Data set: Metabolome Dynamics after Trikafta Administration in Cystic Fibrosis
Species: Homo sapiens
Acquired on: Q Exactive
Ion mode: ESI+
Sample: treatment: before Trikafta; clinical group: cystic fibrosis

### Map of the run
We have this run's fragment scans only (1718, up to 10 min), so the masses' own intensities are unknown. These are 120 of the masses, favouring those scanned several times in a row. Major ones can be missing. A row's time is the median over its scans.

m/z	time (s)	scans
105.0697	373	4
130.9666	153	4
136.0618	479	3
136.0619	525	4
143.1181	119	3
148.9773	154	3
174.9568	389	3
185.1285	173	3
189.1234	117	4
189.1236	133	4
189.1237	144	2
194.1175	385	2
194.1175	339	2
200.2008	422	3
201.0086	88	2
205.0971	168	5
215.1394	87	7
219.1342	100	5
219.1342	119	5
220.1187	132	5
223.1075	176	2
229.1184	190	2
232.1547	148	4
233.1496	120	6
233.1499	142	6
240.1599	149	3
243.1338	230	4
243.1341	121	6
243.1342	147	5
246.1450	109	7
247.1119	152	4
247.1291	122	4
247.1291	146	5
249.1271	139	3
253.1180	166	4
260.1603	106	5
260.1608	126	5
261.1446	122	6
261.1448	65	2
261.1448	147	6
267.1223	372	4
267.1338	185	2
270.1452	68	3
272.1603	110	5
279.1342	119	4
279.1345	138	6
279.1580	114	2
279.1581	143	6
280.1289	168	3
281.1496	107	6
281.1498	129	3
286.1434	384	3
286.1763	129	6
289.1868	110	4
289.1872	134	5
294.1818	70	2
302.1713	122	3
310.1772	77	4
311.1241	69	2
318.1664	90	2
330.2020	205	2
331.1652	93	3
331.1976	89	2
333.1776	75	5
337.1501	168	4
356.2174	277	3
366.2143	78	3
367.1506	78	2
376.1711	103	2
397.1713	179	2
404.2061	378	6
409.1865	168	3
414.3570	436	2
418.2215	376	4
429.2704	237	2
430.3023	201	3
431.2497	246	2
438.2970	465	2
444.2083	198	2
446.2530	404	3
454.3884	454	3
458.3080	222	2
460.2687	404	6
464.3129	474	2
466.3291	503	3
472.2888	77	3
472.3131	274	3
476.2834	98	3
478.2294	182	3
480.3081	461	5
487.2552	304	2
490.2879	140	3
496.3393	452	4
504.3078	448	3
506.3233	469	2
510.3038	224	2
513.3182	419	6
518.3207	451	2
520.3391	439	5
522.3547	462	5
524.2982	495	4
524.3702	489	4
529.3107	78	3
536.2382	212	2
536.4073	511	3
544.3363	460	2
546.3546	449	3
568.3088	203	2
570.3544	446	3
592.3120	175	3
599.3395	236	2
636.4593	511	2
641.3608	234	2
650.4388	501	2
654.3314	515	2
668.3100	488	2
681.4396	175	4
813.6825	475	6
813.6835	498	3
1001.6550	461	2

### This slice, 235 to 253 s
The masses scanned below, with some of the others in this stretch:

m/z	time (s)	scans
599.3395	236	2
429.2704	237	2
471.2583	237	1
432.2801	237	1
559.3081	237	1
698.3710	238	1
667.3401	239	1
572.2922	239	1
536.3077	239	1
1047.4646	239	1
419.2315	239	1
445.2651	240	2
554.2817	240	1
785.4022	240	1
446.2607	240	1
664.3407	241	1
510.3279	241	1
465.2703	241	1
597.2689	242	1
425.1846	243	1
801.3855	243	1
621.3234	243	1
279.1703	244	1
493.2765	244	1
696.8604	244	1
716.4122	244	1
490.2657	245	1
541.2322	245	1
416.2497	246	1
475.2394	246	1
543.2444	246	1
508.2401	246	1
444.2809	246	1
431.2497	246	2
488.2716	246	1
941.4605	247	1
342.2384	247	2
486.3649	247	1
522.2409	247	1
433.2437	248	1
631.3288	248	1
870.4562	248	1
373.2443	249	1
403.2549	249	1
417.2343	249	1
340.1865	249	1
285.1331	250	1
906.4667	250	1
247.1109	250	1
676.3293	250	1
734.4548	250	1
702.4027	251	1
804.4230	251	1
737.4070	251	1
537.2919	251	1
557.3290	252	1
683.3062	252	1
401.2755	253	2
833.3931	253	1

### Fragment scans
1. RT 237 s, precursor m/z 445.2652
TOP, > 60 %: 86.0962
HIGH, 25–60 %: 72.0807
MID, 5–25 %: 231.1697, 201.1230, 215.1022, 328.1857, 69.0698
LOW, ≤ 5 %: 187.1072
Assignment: Likely formula C20H36N4O7 ([M+H]+, ion C20H37N4O7+). (p = 0.92).
Peaks: 328.1857: C15H26N3O5+; 231.1697: C11H23N2O3+; 215.1022: C9H15N2O4+; 201.1230: C9H17N2O3+; 187.1072: C8H15N2O3+; 86.0962: C5H12N+; 72.0807: C4H10N+; 69.0698: C5H9+
Ranked candidates for C20H36N4O7 [M+H]+: 9% CCC(C)C(NC(=O)C(CC(=O)O)NC(=O)C(NC(=O)C(N)C(C)C)C(C)C)C(=O)O (in silico); 6% CCC(C)C(NC(=O)C(NC(=O)C(N)C(C)C)C(C)C)C(=O)NC(CC(=O)O)C(=O)O; 5% CC(C)CC(NC(=O)C(CC(=O)O)NC(=O)C(NC(=O)C(N)C(C)C)C(C)C)C(=O)O (in silico); 80% none of these

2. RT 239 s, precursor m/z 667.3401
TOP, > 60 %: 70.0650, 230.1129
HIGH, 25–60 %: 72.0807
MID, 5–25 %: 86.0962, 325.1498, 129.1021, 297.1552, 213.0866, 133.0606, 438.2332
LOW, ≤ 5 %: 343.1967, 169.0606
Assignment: Likely formula C29H46N8O10 ([M+H]+, ion C29H47N8O10+). (p = 0.99).
Peaks: 230.1129: C9H16N3O4+; 213.0866: C9H13N2O4+; 169.0606: C7H9N2O3+; 133.0606: C4H9N2O3+; 129.1021: C6H13N2O+; 86.0962: C5H12N+; 72.0807: C4H10N+; 70.0650: C4H8N+

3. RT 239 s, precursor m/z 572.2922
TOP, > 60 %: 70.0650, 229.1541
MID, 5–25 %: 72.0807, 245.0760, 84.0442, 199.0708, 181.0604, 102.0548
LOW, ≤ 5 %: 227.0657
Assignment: Composition C25H42N5O10+; not identified further. (p = 0.99). Class: Carboxylic acids and derivatives.
Peaks: 245.0760: C9H13N2O6+; 229.1541: C11H21N2O3+; 227.0657: C9H11N2O5+; 199.0708: C8H11N2O4+; 181.0604: C8H9N2O3+; 102.0548: C4H8NO2+; 84.0442: C4H6NO+; 72.0807: C4H10N+; 70.0650: C4H8N+

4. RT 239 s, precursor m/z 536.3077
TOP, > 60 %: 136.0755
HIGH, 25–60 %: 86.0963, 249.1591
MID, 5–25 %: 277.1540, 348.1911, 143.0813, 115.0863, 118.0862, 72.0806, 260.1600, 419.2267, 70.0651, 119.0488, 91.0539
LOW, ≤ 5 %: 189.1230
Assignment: Likely formula C26H41N5O7 ([M+H]+, ion C26H42N5O7+). (p = 0.97).
Peaks: 419.2267: C21H31N4O5+; 348.1911: C18H26N3O4+; 277.1540: C15H21N2O3+; 260.1600: C11H22N3O4+; 249.1591: C14H21N2O2+; 189.1230: C8H17N2O3+; 143.0813: C6H11N2O2+; 136.0755: C8H10NO+; 119.0488: C8H7O+; 118.0862: C5H12NO2+; 115.0863: C5H11N2O+; 91.0539: C7H7+; 86.0963: C5H12N+; 72.0806: C4H10N+; 70.0651: C4H8N+

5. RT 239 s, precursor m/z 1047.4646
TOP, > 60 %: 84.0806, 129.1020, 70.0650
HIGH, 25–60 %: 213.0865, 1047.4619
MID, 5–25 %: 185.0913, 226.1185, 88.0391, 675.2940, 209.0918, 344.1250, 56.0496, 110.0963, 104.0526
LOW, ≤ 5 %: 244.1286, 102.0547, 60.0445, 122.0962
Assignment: Low-mass fragments fit 110.0963 C7H12N+, 88.0391 C3H6NO2+, 84.0806 C5H10N+, 70.0650 C4H8N+, 56.0496 C3H6N+.

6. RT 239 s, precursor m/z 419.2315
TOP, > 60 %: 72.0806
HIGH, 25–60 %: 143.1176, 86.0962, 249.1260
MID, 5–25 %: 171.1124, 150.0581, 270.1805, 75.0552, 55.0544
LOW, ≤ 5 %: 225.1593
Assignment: Likely formula C18H34N4O5S ([M+H]+, ion C18H35N4O5S+). (p = 0.99).
Peaks: 270.1805: C13H24N3O3+; 249.1260: C10H21N2O3S+; 225.1593: C12H21N2O2+; 171.1124: C8H15N2O2+; 150.0581: C5H12NO2S+; 143.1176: C7H15N2O+; 86.0962: C5H12N+; 75.0552: C2H7N2O+; 72.0806: C4H10N+; 55.0544: C4H7+
Ranked candidates for C18H34N4O5S [M+H]+: 19% CCC(C)C(NC(=O)CN)C(=O)NC(C(=O)NC(CCSC)C(=O)O)C(C)C (in silico); 81% none of these

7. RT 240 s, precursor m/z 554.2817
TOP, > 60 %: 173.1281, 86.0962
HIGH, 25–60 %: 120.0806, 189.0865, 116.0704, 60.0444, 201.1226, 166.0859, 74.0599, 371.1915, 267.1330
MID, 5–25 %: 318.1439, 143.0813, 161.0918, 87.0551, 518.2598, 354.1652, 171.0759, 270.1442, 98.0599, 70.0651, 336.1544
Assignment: Likely formula C25H39N5O9 ([M+H]+, ion C25H40N5O9+). (p = 1.00).
Peaks: 518.2598: C25H36N5O7+ (loss of 2 H2O); 371.1915: C16H27N4O6+; 354.1652: C16H24N3O6+; 336.1544: C16H22N3O5+; 318.1439: C16H20N3O4+; 270.1442: C12H20N3O4+; 267.1330: C13H19N2O4+; 201.1226: C9H17N2O3+; 189.0865: C7H13N2O4+; 173.1281: C8H17N2O2+; 171.0759: C7H11N2O3+; 166.0859: C9H12NO2+; 161.0918: C6H13N2O3+; 143.0813: C6H11N2O2+; 120.0806: C8H10N+; 116.0704: C5H10NO2+; 98.0599: C5H8NO+; 87.0551: C3H7N2O+; 86.0962: C5H12N+; 74.0599: C3H8NO+; 70.0651: C4H8N+; 60.0444: C2H6NO+
Ranked candidates for C25H39N5O9 [M+H]+: 17% CC(C)CC(NC(=O)C(N)CO)C(=O)NC(CO)C(=O)NC(C(=O)NC(Cc1ccccc1)C(=O)O)C(C)O (in silico); 83% none of these

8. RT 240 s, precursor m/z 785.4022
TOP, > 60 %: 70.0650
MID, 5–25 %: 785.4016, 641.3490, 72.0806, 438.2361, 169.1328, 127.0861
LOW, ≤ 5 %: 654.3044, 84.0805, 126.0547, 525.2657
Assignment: Low-mass fragments fit 72.0806 C4H10N+, 70.0650 C4H8N+.

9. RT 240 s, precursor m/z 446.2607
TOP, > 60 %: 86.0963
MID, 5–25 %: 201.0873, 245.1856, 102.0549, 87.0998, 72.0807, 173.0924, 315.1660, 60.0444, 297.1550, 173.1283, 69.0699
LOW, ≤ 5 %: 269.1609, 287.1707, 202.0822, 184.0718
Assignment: Likely formula C19H35N5O7 ([M+H]+, ion C19H36N5O7+). (p = 0.89).
Peaks: 315.1660: C13H23N4O5+; 297.1550: C13H21N4O4+; 287.1707: C12H23N4O4+; 269.1609: C12H21N4O3+; 245.1856: C12H25N2O3+; 202.0822: C7H12N3O4+; 201.0873: C8H13N2O4+; 184.0718: C7H10N3O3+; 173.1283: C8H17N2O2+; 173.0924: C7H13N2O3+; 102.0549: C4H8NO2+; 86.0963: C5H12N+; 72.0807: C4H10N+; 69.0699: C5H9+; 60.0444: C2H6NO+

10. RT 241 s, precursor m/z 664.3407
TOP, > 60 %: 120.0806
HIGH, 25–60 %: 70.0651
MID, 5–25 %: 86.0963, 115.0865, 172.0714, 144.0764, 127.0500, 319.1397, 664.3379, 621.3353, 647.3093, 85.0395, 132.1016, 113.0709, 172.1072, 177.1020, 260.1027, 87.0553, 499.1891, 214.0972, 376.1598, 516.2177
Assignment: Best formula C38H42FN7O3 as [M+H]+; not identified further.
Peaks: 664.3379: C38H43FN7O3+ precursor; 647.3093: C38H40FN6O3+ (loss of NH3); 621.3353: C37H42FN6O2+ (loss of HNCO); 499.1891: C27H24FN6O3+; 319.1397: C13H17N7O3+•; 260.1027: C13H14N3O3+; 177.1020: C10H13N2O+; 172.1072: C7H14N3O2+; 172.0714: C6H10N3O3+; 144.0764: C5H10N3O2+; 132.1016: C6H14NO2+; 127.0500: C5H7N2O2+; 120.0806: C8H10N+; 115.0865: C5H11N2O+; 113.0709: C5H9N2O+; 87.0553: C3H7N2O+; 86.0963: C5H12N+; 85.0395: C3H5N2O+; 70.0651: C4H8N+

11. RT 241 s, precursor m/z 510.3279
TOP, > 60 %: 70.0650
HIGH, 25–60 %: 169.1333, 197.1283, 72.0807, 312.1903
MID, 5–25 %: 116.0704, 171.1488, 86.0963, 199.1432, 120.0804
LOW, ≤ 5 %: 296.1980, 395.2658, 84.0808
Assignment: [M+H]+ of C25H43N5O6; probably CC(C)C(N)C(=O)NC(C(=O)N1CCCC1C(=O)NC(C(=O)N1CCCC1C(=O)O)C(C)C)C(C)C or a near isomer. (p = 0.73). Class: Polypeptides.
Peaks: 395.2658: C20H35N4O4+; 312.1903: C15H26N3O4+; 199.1432: C10H19N2O2+; 197.1283: C10H17N2O2+; 171.1488: C9H19N2O+; 169.1333: C9H17N2O+; 120.0804: C8H10N+; 116.0704: C5H10NO2+; 86.0963: C5H12N+; 84.0808: C5H10N+; 72.0807: C4H10N+; 70.0650: C4H8N+

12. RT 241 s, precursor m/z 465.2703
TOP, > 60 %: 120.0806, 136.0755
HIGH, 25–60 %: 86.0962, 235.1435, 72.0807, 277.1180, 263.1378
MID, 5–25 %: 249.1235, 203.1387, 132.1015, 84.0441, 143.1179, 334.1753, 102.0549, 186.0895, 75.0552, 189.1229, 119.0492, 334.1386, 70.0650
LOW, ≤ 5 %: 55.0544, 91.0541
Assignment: Likely formula C23H36N4O6 ([M+H]+, ion C23H37N4O6+). (p = 0.93).
Peaks: 334.1753: C17H24N3O4+; 334.1386: C16H20N3O5+; 277.1180: C14H17N2O4+; 263.1378: C14H19N2O3+; 249.1235: C13H17N2O3+; 235.1435: C13H19N2O2+; 203.1387: C9H19N2O3+; 189.1229: C8H17N2O3+; 143.1179: C7H15N2O+; 136.0755: C8H10NO+; 132.1015: C6H14NO2+; 120.0806: C8H10N+; 119.0492: C8H7O+; 102.0549: C4H8NO2+; 91.0541: C7H7+; 86.0962: C5H12N+; 84.0441: C4H6NO+; 75.0552: C2H7N2O+; 72.0807: C4H10N+; 70.0650: C4H8N+; 55.0544: C4H7+

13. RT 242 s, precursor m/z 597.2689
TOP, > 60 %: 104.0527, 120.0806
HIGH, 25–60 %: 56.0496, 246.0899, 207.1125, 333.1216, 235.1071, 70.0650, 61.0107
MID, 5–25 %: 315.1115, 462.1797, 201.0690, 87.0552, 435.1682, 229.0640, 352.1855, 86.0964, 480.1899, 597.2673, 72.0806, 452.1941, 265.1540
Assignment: Likely formula C26H40N6O8S ([M+H]+, ion C26H41N6O8S+). (p = 0.98).
Peaks: 597.2673: C26H41N6O8S+ precursor; 480.1899: C21H30N5O6S+; 462.1797: C21H28N5O5S+; 333.1216: C12H21N4O5S+; 265.1540: C14H21N2O3+; 235.1071: C12H15N2O3+; 207.1125: C11H15N2O2+; 120.0806: C8H10N+; 104.0527: C4H10NS+; 87.0552: C3H7N2O+; 86.0964: C5H12N+; 72.0806: C4H10N+; 70.0650: C4H8N+; 61.0107: C2H5S+; 56.0496: C3H6N+
Ranked candidates for C26H40N6O8S [M+H]+: 19% CSCCC(N)C(=O)NC(CC(N)=O)C(=O)NC(CO)C(=O)NC(Cc1ccccc1)C(=O)NC(C(=O)O)C(C)C (in silico); 81% none of these

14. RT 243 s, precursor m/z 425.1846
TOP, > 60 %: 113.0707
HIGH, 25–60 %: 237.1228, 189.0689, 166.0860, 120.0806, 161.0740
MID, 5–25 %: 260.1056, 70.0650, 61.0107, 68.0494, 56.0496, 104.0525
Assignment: Likely formula C19H28N4O5S ([M+H]+, ion C19H29N4O5S+). (p = 1.00).
Peaks: 237.1228: C12H17N2O3+; 166.0860: C9H12NO2+; 161.0740: C6H13N2OS+; 120.0806: C8H10N+; 113.0707: C5H9N2O+; 104.0525: C4H10NS+; 70.0650: C4H8N+; 68.0494: C4H6N+; 61.0107: C2H5S+; 56.0496: C3H6N+
Ranked candidates for C19H28N4O5S [M+H]+: 21% CSCCC(NC(=O)CN)C(=O)NC(C)C(=O)NC(Cc1ccccc1)C(=O)O (in silico); 79% none of these

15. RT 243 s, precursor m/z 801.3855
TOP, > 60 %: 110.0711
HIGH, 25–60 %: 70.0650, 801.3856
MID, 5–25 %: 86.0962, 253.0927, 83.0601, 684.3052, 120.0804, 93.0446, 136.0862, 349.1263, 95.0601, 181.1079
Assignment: Low-mass fragments fit 136.0862 C7H10N3+, 120.0804 C8H10N+, 95.0601 C5H7N2+, 93.0446 C5H5N2+, 86.0962 C5H12N+, 83.0601 C4H7N2+, 70.0650 C4H8N+.

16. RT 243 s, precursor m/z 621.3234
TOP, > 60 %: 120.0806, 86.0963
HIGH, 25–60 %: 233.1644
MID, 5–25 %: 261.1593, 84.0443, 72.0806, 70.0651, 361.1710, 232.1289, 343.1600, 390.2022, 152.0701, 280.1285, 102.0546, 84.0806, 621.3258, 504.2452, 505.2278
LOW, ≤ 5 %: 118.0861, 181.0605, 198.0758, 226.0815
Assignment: Likely formula C29H44N6O9 ([M+H]+, ion C29H45N6O9+). (p = 0.99).
Peaks: 621.3258: C29H45N6O9+ precursor; 505.2278: C24H33N4O8+; 504.2452: C24H34N5O7+; 390.2022: C20H28N3O5+; 361.1710: C14H25N4O7+; 343.1600: C14H23N4O6+; 280.1285: C13H18N3O4+; 261.1593: C15H21N2O2+; 233.1644: C14H21N2O+; 232.1289: C9H18N3O4+; 226.0815: C9H12N3O4+; 198.0758: C9H12NO4+; 181.0605: C8H9N2O3+; 152.0701: C8H10NO2+; 120.0806: C8H10N+; 118.0861: C5H12NO2+; 102.0546: C4H8NO2+; 86.0963: C5H12N+; 84.0806: C5H10N+; 84.0443: C4H6NO+; 72.0806: C4H10N+; 70.0651: C4H8N+
Ranked candidates for C29H44N6O9 [M+H]+: 17% CC(C)CC(NC(=O)C(N)Cc1ccccc1)C(=O)NC(CCC(=O)O)C(=O)NC(CC(N)=O)C(=O)NC(C(=O)O)C(C)C (in silico); 83% none of these

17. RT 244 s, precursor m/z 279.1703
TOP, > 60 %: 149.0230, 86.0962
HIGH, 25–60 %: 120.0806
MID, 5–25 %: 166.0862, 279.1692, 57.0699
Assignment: Likely formula C15H22N2O3 ([M+H]+, ion C15H23N2O3+). (p = 0.98).
Peaks: 279.1692: C15H23N2O3+ precursor; 166.0862: C9H12NO2+; 149.0230: C8H5O3+; 120.0806: C8H10N+; 86.0962: C5H12N+; 57.0699: C4H9+
Ranked candidates for C15H22N2O3 [M+H]+: 17% H-Ile-Phe, CCC(C)C(N)C(=O)NC(Cc1ccccc1)C(=O)O; 6% H-Leu-Phe-OH, CC(C)CC(N)C(=O)NC(Cc1ccccc1)C(=O)O; 77% none of these

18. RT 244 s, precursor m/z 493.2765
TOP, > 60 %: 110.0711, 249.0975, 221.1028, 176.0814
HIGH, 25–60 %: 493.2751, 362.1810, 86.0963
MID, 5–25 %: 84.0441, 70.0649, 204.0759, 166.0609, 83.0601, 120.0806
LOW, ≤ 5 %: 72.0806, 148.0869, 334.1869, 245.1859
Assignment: Likely formula C23H36N6O6 ([M+H]+, ion C23H37N6O6+). (p = 0.81).
Peaks: 493.2751: C23H37N6O6+ precursor; 362.1810: C17H24N5O4+; 334.1869: C16H24N5O3+; 249.0975: C11H13N4O3+; 245.1859: C12H25N2O3+; 204.0759: C10H10N3O2+; 176.0814: C9H10N3O+; 166.0609: C7H8N3O2+; 148.0869: C8H10N3+; 120.0806: C8H10N+; 110.0711: C5H8N3+; 86.0963: C5H12N+; 84.0441: C4H6NO+; 83.0601: C4H7N2+; 72.0806: C4H10N+; 70.0649: C4H8N+
Ranked candidates for C23H36N6O6 [M+H]+: 16% CCC(C)C(NC(=O)C(CC(C)C)NC(=O)C(Cc1cnc[nH]1)NC(=O)C1CCC(=O)N1)C(=O)O (in silico); 5% CC(C)CC(NC(=O)C(CC(C)C)NC(=O)C(Cc1cnc[nH]1)NC(=O)C1CCC(=O)N1)C(=O)O (in silico); 79% none of these

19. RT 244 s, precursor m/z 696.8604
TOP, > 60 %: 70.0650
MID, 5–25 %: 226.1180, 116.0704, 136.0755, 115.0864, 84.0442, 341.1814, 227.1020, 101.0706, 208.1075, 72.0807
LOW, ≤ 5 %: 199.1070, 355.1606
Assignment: Low-mass fragments fit 116.0704 C5H10NO2+, 115.0864 C5H11N2O+, 101.0706 C4H9N2O+, 84.0442 C4H6NO+, 72.0807 C4H10N+, 70.0650 C4H8N+.

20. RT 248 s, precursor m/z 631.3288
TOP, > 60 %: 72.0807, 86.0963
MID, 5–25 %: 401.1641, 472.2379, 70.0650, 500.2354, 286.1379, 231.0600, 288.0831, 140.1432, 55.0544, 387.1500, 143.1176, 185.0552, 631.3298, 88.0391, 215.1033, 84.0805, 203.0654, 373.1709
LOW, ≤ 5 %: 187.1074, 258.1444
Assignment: Low-mass fragments fit 140.1432 C9H18N+, 88.0391 C3H6NO2+, 86.0963 C5H12N+, 84.0805 C5H10N+, 72.0807 C4H10N+, 70.0650 C4H8N+, 55.0544 C4H7+.

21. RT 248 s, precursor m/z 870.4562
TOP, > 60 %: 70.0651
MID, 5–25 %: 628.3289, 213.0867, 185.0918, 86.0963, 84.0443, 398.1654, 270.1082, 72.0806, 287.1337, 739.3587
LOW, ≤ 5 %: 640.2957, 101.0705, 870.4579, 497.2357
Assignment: Likely formula C38H63N9O14 ([M+H]+, ion C38H64N9O14+). (p = 0.72).
Peaks: 870.4579: C38H64N9O14+ precursor; 739.3587: C32H51N8O12+; 213.0867: C9H13N2O4+; 185.0918: C8H13N2O3+; 101.0705: C4H9N2O+; 86.0963: C5H12N+; 84.0443: C4H6NO+; 72.0806: C4H10N+; 70.0651: C4H8N+

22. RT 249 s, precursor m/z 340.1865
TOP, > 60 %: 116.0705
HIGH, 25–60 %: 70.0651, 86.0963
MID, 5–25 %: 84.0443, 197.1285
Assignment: [M+H]+ of C16H25N3O5; a weak lead is CCC(C)C(NC(=O)C1CCC(=O)N1)C(=O)N1CCCC1C(=O)O or something close to it. (p = 0.60).
Peaks: 197.1285: C10H17N2O2+; 116.0705: C5H10NO2+; 86.0963: C5H12N+; 84.0443: C4H6NO+; 70.0651: C4H8N+

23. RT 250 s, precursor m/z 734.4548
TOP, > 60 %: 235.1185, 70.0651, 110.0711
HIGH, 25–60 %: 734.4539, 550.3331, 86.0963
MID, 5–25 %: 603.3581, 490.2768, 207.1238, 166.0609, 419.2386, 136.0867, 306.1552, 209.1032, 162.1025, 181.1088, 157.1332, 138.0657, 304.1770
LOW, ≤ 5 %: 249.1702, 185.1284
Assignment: Likely formula C35H59N9O8 ([M+H]+, ion C35H60N9O8+). (p = 0.84). Class: Polypeptides.
Peaks: 734.4539: C35H60N9O8+ precursor; 603.3581: C29H47N8O6+; 304.1770: C15H22N5O2+; 209.1032: C9H13N4O2+; 207.1238: C10H15N4O+; 185.1284: C9H17N2O2+; 181.1088: C8H13N4O+; 166.0609: C7H8N3O2+; 162.1025: C9H12N3+; 157.1332: C8H17N2O+; 138.0657: C6H8N3O+; 136.0867: C7H10N3+; 110.0711: C5H8N3+; 86.0963: C5H12N+; 70.0651: C4H8N+

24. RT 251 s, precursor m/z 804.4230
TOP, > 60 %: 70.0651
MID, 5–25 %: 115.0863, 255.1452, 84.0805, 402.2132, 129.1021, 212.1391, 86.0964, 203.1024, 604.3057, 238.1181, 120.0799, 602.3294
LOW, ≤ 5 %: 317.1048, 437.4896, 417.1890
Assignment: Likely formula C37H57N9O11 ([M+H]+, ion C37H58N9O11+). (p = 0.80).
Peaks: 317.1048: C6H17N6O9+; 255.1452: C11H19N4O3+; 238.1181: C11H16N3O3+; 212.1391: C10H18N3O2+; 203.1024: C8H15N2O4+; 129.1021: C6H13N2O+; 120.0799: C8H10N+; 115.0863: C5H11N2O+; 86.0964: C5H12N+; 84.0805: C5H10N+; 70.0651: C4H8N+

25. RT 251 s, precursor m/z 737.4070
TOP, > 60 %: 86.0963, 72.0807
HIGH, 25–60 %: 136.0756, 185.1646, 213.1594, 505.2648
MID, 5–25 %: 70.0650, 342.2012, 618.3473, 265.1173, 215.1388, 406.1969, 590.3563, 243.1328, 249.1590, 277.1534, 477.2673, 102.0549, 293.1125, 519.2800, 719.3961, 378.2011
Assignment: Likely formula C35H56N6O11 ([M+H]+, ion C35H57N6O11+). (p = 0.81).
Peaks: 719.3961: C35H55N6O10+ (loss of H2O); 618.3473: C31H48N5O8+; 406.1969: C20H28N3O6+; 378.2011: C19H28N3O5+; 342.2012: C16H28N3O5+; 277.1534: C15H21N2O3+; 265.1173: C13H17N2O4+; 249.1590: C14H21N2O2+; 243.1328: C11H19N2O4+; 215.1388: C10H19N2O3+; 213.1594: C11H21N2O2+; 185.1646: C10H21N2O+; 136.0756: C8H10NO+; 102.0549: C4H8NO2+; 86.0963: C5H12N+; 72.0807: C4H10N+; 70.0650: C4H8N+

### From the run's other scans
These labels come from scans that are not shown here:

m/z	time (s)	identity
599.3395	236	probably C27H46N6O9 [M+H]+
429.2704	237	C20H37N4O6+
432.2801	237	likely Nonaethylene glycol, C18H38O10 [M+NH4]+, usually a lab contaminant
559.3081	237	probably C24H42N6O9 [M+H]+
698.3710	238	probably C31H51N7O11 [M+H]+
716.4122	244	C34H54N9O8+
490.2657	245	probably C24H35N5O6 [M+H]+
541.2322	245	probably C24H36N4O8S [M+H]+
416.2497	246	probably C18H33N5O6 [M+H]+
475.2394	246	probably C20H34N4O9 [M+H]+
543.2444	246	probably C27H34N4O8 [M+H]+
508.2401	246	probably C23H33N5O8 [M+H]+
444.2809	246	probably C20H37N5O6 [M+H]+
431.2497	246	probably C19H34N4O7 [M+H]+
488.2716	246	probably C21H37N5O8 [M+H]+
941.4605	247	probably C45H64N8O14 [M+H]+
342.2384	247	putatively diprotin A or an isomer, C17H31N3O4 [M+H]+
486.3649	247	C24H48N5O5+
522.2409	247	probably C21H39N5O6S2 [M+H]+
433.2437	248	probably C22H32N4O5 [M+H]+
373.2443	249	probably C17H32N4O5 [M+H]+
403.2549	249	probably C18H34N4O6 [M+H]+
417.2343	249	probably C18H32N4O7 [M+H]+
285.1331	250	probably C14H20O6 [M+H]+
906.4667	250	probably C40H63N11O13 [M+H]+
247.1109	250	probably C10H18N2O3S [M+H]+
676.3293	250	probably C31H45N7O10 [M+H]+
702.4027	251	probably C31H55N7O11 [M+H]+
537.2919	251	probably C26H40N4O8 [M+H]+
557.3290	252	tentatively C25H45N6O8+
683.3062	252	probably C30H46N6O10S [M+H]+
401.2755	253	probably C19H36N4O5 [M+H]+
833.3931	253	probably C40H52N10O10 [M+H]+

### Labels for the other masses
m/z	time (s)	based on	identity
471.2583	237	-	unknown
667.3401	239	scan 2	probably C29H46N8O10 [M+H]+
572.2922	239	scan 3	C25H42N5O10+
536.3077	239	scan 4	probably C26H41N5O7 [M+H]+
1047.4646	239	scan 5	unknown
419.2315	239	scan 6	probably C18H34N4O5S [M+H]+
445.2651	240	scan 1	probably C20H36N4O7 [M+H]+
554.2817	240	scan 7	probably C25H39N5O9 [M+H]+
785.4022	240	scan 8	unknown
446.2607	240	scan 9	probably C19H35N5O7 [M+H]+
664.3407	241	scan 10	probably C38H42FN7O3 [M+H]+
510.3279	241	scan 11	likely CC(C)C(N)C(=O)NC(C(=O)N1CCCC1C(=O)NC(C(=O)N1CCCC1C(=O)O)C(C)C)C(C)C or an isomer, C25H43N5O6 [M+H]+
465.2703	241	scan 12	probably C23H36N4O6 [M+H]+
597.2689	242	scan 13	probably C26H40N6O8S [M+H]+
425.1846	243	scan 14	probably C19H28N4O5S [M+H]+
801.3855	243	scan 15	unknown
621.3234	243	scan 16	probably C29H44N6O9 [M+H]+
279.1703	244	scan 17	probably C15H22N2O3 [M+H]+
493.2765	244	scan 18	probably C23H36N6O6 [M+H]+
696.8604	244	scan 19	unknown
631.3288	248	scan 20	unknown
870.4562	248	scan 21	probably C38H63N9O14 [M+H]+
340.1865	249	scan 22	tentatively CCC(C)C(NC(=O)C1CCC(=O)N1)C(=O)N1CCCC1C(=O)O or an isomer, C16H25N3O5 [M+H]+
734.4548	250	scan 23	probably C35H59N9O8 [M+H]+
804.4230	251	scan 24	probably C37H57N9O11 [M+H]+
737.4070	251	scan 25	probably C35H56N6O11 [M+H]+